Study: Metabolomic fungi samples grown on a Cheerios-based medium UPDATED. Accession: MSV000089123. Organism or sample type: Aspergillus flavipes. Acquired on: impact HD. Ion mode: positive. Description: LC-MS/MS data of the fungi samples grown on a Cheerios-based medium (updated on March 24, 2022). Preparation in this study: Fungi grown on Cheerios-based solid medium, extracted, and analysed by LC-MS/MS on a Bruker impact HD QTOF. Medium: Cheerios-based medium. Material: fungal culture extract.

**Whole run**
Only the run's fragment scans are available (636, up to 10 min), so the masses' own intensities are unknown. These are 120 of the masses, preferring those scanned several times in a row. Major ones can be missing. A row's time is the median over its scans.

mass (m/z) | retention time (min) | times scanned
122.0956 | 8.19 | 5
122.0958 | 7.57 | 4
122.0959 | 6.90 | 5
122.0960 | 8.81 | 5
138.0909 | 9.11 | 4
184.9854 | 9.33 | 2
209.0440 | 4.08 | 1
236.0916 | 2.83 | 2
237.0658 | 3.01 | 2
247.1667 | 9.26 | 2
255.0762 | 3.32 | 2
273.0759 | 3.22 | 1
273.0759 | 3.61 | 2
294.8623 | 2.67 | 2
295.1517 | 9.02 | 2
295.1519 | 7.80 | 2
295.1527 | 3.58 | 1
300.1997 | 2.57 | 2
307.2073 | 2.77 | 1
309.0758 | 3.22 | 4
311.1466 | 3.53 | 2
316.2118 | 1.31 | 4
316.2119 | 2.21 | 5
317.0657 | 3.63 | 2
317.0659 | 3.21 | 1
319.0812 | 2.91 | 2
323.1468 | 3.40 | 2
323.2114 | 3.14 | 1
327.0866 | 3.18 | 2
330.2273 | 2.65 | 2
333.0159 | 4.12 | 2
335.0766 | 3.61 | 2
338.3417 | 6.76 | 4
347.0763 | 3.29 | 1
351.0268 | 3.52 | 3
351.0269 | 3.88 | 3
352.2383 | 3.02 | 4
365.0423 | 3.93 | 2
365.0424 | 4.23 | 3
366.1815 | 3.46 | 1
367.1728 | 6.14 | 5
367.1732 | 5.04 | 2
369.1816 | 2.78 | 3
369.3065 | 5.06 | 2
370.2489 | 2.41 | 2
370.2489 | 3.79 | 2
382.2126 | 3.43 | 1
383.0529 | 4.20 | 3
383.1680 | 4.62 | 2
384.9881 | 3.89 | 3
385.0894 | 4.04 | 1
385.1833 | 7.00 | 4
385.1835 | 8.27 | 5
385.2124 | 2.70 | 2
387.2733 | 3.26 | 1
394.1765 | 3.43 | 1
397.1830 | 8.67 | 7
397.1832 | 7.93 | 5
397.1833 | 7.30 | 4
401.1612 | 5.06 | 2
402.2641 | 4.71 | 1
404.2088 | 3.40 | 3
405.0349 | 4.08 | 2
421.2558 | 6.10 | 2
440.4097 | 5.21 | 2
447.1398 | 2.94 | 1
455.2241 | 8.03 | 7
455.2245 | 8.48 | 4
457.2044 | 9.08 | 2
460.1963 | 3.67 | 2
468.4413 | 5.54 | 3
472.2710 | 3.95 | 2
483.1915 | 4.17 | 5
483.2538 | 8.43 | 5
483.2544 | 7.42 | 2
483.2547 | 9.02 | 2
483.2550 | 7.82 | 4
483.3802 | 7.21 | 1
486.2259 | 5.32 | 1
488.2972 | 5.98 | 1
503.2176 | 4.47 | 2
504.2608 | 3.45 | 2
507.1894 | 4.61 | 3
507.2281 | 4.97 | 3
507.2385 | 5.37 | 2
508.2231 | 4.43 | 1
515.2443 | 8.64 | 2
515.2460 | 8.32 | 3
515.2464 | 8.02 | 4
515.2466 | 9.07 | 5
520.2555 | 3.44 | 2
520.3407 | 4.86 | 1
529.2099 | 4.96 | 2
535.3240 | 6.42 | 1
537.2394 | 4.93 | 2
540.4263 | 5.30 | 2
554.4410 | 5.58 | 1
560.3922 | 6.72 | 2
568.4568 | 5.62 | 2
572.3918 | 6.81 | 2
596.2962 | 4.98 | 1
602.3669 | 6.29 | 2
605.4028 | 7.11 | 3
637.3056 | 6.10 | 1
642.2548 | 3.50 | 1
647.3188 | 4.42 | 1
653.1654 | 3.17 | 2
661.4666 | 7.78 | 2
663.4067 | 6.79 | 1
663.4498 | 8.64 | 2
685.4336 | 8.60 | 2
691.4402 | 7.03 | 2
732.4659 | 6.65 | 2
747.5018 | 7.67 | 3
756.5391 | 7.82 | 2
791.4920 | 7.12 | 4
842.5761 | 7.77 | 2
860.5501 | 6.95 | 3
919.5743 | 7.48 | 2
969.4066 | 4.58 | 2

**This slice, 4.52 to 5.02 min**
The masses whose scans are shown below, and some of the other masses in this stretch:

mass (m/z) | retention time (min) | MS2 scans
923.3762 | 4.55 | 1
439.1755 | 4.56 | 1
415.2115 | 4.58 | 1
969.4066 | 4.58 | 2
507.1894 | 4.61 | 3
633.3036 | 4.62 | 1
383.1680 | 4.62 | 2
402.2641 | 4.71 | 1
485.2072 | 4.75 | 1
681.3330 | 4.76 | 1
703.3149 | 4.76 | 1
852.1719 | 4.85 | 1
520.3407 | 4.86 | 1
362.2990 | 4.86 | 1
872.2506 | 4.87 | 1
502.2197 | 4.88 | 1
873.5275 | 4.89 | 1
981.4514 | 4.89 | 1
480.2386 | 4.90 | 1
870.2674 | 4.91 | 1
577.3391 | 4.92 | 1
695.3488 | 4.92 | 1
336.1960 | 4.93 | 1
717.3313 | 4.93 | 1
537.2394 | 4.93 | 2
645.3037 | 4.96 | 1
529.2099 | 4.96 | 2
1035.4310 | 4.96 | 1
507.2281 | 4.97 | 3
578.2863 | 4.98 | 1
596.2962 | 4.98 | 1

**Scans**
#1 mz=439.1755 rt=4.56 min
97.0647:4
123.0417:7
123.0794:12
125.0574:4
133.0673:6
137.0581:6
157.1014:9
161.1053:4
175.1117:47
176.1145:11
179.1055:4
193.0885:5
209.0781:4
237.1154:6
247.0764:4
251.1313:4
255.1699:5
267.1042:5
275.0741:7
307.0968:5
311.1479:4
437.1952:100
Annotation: Assigned ions: 175.1117 C12H15O+, 157.1014 C12H13+, 123.0794 C8H11O+. Best ion formula, uncertain: C25H27O7+. Some main peaks are unassigned, so the spectrum may be mixed.

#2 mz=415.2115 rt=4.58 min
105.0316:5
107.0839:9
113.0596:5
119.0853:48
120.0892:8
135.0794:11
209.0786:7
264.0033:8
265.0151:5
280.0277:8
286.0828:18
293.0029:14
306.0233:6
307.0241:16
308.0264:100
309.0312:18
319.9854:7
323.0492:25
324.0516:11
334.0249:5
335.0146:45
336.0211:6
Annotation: Peaks explained: 135.0794 C9H11O+, 119.0853 C9H11+, 113.0596 C6H9O2+. Best ion formula, uncertain: C24H31O6+. Some main peaks are unassigned, so the spectrum may be mixed.

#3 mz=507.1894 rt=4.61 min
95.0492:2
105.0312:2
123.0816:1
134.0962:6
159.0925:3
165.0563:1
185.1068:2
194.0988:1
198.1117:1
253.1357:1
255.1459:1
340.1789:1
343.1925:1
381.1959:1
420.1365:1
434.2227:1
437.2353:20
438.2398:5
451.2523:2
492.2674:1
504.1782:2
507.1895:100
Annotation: By mass alone: 134.0962 C9H12N+, 95.0492 C6H7O+. Formula: undetermined. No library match.

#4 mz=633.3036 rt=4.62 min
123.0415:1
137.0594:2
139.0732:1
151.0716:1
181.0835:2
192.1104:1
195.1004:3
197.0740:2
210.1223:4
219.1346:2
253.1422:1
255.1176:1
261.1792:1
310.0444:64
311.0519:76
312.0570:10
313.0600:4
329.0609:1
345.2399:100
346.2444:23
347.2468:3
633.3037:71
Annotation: Assigned product ions: 345.2399 C20H34NaO3+, 311.0519 C15H12NaO6+. Ion C35H46NaO9+, likely [M+Na]+ of C35H46O9; structure open. Class: Prenol lipids.
Chance of each structure for C35H46O9 [M+Na]+: 0.10 Asperphenalenone M, CC(=CCC1(O)C(=O)c2c(O)cc(C)c3c(O)c(C)c(O)c(c23)C1=O)CCC=C(C)CCC(O)C1(C)CCC(C(C)(C)O)O1; 0.09 Asperphenalenone E, CC(=CCCC(C)=CCC1(O)C(=O)c2c(O)cc(C)c3c(O)c(C)c(O)c(c23)C1=O)CCC=C(CO)CCC(O)C(C)(C)O; 0.81 not listed

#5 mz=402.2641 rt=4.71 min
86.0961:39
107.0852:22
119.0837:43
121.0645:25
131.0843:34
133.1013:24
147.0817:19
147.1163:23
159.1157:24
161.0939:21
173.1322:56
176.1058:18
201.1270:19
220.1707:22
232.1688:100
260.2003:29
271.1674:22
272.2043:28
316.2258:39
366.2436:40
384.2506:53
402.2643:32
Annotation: Assigned ions: 232.1688 C15H22NO+, 173.1322 C13H17+. The ion is C24H36NO4+.

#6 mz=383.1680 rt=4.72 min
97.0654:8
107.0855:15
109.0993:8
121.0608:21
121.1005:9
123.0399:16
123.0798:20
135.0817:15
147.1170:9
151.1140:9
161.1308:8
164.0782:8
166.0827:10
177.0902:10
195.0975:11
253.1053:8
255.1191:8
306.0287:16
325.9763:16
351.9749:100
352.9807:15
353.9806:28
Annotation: By mass alone: 147.1170 C11H15+, 123.0798 C8H11O+, 121.1005 C9H13+, 107.0855 C8H11+. Formula: undetermined. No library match.

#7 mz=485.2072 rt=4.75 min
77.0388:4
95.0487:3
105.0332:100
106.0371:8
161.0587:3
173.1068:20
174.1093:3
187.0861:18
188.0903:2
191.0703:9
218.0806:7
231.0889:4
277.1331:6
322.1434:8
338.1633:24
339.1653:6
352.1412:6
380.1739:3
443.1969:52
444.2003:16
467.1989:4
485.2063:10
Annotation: Losses from the precursor: C2H2O to 443.1969. Ion C29H29N2O5+, likely [M+H]+ of C29H28N2O5; structure open. Class: Benzodioxoles.

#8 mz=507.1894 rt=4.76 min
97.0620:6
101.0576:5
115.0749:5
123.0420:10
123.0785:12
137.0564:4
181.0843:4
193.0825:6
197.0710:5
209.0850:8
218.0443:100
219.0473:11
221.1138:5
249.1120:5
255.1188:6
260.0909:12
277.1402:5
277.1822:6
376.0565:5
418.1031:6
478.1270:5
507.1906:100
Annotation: Ion C29H28N2NaO5+, likely [M+Na]+ of C29H28N2O5; structure open. This ion alone may not settle the call.

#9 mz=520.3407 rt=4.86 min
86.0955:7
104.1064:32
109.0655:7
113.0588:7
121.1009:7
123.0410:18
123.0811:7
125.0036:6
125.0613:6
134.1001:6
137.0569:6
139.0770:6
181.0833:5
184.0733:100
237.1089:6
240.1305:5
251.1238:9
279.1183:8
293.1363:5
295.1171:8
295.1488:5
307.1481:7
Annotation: Assigned product ions: 184.0733 C5H15NO4P+, 104.1064 C5H14NO+, 86.0955 C5H12N+. Lipid: LPC 18:2 (C26H50NO7P, [M+H]+).

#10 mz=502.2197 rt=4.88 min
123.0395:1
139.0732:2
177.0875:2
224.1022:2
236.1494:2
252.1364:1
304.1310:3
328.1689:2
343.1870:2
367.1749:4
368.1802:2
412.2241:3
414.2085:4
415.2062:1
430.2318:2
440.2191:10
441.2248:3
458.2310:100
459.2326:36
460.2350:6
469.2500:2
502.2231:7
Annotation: Ion C28H33NNaO6+, likely [M+Na]+ of C28H33NO6; structure open.

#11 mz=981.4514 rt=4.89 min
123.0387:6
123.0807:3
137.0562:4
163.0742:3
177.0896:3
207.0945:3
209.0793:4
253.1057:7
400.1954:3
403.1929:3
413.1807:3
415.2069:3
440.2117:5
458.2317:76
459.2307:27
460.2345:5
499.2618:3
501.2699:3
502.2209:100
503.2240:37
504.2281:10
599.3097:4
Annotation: Comes out with scan 10, and together they fit one molecule, C28H33NO6, as [M+Na]+ there and [2M+Na]+ here. So this ion is probably C56H66N2NaO12+.

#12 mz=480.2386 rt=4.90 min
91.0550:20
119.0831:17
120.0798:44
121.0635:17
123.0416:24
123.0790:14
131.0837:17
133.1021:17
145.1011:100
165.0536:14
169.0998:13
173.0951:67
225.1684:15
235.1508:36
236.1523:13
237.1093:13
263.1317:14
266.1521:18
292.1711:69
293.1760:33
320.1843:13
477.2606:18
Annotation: Appears at about the same time as scan 10, and together they fit one molecule, C28H33NO6, as [M+Na]+ there and [M+H]+ here. The ion is then C28H34NO6+.

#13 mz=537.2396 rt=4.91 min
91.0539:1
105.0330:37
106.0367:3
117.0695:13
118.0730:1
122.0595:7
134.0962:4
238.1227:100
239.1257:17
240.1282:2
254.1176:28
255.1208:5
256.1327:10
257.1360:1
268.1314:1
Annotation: Peaks explained: 256.1327 C16H18NO2+, 254.1176 C16H16NO2+, 238.1227 C16H16NO+, 122.0595 C7H8NO+, 117.0695 C9H9+, 105.0330 C7H5O+. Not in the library, but it fragments like Asperphenamate (O=C(NC(COC(=O)C(Cc1ccccc1)NC(=O)c1ccccc1)Cc1ccccc1)c1ccccc1) offset by +30.0106 = +CH2O. Formula C33H32N2O5, [M+H]+.

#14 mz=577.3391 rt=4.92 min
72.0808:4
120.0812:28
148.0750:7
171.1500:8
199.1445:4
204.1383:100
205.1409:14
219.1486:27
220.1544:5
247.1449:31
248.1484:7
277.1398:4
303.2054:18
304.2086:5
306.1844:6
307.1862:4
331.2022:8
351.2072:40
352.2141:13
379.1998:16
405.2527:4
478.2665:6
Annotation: Assigned product ions: 303.2054 C18H27N2O2+, 219.1486 C13H19N2O+, 204.1383 C13H18NO+, 120.0812 C8H10N+. Ion C33H45N4O5+, likely [M+H]+ of C33H44N4O5; structure open. Class: Carboxylic acids and derivatives.
Chance of each structure for C33H44N4O5 [M+H]+: 0.10 CC(C)=CCOc1ccc(CC2NC(=O)C(C(C)C)NC(=O)C(C(C)C)NC(=O)C(Cc3ccccc3)NC2=O)cc1 (in silico); 0.04 CC(C)=CCOc1ccc(CC2NC(=O)C(Cc3ccccc3)NC(=O)C(C(C)C)NC(=O)C(C(C)C)NC2=O)cc1 (in silico); 0.86 not listed

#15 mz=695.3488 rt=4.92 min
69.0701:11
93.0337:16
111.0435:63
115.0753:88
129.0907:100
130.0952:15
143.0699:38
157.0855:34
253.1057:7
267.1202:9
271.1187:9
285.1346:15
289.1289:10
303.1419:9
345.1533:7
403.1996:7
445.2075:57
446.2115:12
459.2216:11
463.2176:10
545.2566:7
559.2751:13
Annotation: By mass alone: 157.0855 C8H13O3+, 143.0699 C7H11O3+, 129.0907 C7H13O2+, 115.0753 C6H11O2+, 111.0435 C6H7O2+. Formula: undetermined. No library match.

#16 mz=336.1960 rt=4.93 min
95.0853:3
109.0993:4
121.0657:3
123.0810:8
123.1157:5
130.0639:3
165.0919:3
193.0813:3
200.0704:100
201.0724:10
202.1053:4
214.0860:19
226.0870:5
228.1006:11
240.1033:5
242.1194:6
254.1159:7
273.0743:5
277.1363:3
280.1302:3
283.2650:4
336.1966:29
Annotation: Candidate ion formulas, none certain: C22H26NO2+ 0.21. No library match.

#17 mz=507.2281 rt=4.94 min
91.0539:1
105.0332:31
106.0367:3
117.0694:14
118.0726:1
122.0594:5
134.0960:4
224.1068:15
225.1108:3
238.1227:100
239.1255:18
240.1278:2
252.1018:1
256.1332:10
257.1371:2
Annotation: Diagnostic: 105.0332 benzoyl. Asperphenamate, C32H30N2O4, [M+H]+, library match (level 2). SMILES O=C(NC(COC(=O)C(Cc1ccccc1)NC(=O)c1ccccc1)Cc1ccccc1)c1ccccc1

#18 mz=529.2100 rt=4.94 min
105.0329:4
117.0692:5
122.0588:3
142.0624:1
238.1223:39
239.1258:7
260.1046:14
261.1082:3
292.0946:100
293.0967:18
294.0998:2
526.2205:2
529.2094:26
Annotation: Comes out with scan 17, and the two masses fit one molecule, C32H30N2O4, as [M+H]+ there and [M+Na]+ here. Fragments: 292.0946 C16H15NNaO3+, 238.1223 C16H16NO+. [M+Na]+ of C32H30N2O4: Asperphenamate, O=C(NC(COC(=O)C(Cc1ccccc1)NC(=O)c1ccccc1)Cc1ccccc1)c1ccccc1. Class: Carboxylic acids and derivatives.
Chance of each structure for C32H30N2O4 [M+Na]+: 0.98 Asperphenamate, O=C(NC(COC(=O)C(Cc1ccccc1)NC(=O)c1ccccc1)Cc1ccccc1)c1ccccc1; 0.02 not listed

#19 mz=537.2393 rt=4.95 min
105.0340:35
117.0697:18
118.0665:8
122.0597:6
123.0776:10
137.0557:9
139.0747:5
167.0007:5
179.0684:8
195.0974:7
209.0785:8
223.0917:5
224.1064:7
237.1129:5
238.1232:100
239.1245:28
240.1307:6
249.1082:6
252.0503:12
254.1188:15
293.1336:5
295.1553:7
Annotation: Assigned product ions: 195.0974 C6H15N2O5+, 137.0557 C3H9N2O4+, 117.0697 C9H9+, 105.0340 C7H5O+. Best ion formula, uncertain: C33H33N2O5+.

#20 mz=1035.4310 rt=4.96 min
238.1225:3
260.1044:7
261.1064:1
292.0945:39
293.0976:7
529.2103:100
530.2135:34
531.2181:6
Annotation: Comes out with scan 17, and together they fit one molecule, C32H30N2O4, as [M+H]+ there and [2M+Na]+ here. That would make the ion C64H60N4NaO8+.

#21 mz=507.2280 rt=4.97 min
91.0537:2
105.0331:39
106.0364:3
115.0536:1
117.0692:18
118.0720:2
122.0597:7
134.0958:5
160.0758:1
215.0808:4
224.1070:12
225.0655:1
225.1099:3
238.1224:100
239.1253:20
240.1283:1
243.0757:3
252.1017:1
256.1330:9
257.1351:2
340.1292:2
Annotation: Assigned product ions: 238.1224 C16H16NO+, 117.0692 C9H9+, 105.0331 C7H5O+. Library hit: Asperphenamate; C32H30N2O4; [M+H]+; O=C(NC(COC(=O)C(Cc1ccccc1)NC(=O)c1ccccc1)Cc1ccccc1)c1ccccc1.

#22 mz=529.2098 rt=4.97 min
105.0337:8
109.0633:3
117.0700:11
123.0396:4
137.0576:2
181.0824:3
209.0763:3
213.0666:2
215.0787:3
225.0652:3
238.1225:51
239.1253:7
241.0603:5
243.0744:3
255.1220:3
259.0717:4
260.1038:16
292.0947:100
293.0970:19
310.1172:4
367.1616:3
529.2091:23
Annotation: Appears at about the same time as scan 17, and the two masses fit one molecule, C32H30N2O4, as [M+H]+ there and [M+Na]+ here. Fragments: 292.0947 C16H15NNaO3+, 260.1038 C16H15NNaO+, 238.1225 C16H16NO+. [M+Na]+ of C32H30N2O4: Asperphenamate, O=C(NC(COC(=O)C(Cc1ccccc1)NC(=O)c1ccccc1)Cc1ccccc1)c1ccccc1. Class: Carboxylic acids and derivatives.
Chance of each structure for C32H30N2O4 [M+Na]+: 0.94 Asperphenamate, O=C(NC(COC(=O)C(Cc1ccccc1)NC(=O)c1ccccc1)Cc1ccccc1)c1ccccc1; 0.06 not listed

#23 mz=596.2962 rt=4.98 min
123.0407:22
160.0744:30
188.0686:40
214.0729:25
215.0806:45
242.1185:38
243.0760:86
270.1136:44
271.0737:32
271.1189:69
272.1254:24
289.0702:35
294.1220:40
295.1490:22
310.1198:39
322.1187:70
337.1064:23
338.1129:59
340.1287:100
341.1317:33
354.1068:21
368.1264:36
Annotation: Fragment formulas: 340.1287 C18H18N3O4+, 338.1129 C18H16N3O4+, 322.1187 C18H16N3O3+, 289.0702 C15H13O6+, 243.0760 C13H11N2O3+, 215.0806 C12H11N2O2+. Best ion formula, uncertain: C32H42N3O8+.

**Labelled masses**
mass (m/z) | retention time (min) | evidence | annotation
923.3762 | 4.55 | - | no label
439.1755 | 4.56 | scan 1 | tentatively C25H27O7+ (the spectrum may be mixed)
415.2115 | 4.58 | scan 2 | tentatively C24H31O6+ (the spectrum may be mixed)
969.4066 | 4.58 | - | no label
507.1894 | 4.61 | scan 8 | probably C29H28N2O5 [M+Na]+
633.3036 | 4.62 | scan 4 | probably C35H46O9 [M+Na]+
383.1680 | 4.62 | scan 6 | no label
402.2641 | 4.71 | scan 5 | C24H36NO4+
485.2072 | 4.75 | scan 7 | probably C29H28N2O5 [M+H]+
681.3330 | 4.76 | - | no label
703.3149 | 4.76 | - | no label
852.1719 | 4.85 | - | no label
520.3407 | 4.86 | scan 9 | LPC 18:2, C26H50NO7P [M+H]+
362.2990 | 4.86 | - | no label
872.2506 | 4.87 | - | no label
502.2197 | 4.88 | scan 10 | probably C28H33NO6 [M+Na]+
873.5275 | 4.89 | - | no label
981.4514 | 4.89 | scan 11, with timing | probably [2M+Na]+ of the molecule that gives 502.2197 (C28H33NO6)
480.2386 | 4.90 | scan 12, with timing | probably [M+H]+ of the molecule that gives 502.2197 (C28H33NO6)
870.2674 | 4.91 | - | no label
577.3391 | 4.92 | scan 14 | probably C33H44N4O5 [M+H]+
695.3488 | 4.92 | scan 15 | no label
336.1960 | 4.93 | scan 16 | no label
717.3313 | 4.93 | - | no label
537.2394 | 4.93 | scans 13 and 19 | probably C33H32N2O5 [M+H]+
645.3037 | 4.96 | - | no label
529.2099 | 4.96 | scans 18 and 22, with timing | probably [M+Na]+ of the molecule that gives 507.2281 (putatively Asperphenamate)
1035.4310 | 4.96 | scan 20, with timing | probably [2M+Na]+ of the molecule that gives 507.2281 (putatively Asperphenamate)
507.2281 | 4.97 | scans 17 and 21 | putatively Asperphenamate, C32H30N2O4 [M+H]+
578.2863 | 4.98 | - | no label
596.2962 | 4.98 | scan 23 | tentatively C32H42N3O8+

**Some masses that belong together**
- At 4.88 min, 3 masses probably come from one molecule, C28H33NO6: 502.2197 [M+Na]+, 480.2386 [M+H]+ and 981.4514 [2M+Na]+.
- At 4.97 min, 3 masses probably come from one molecule, putatively Asperphenamate (C32H30N2O4): 507.2281 [M+H]+, 529.2099 [M+Na]+ and 1035.4310 [2M+Na]+.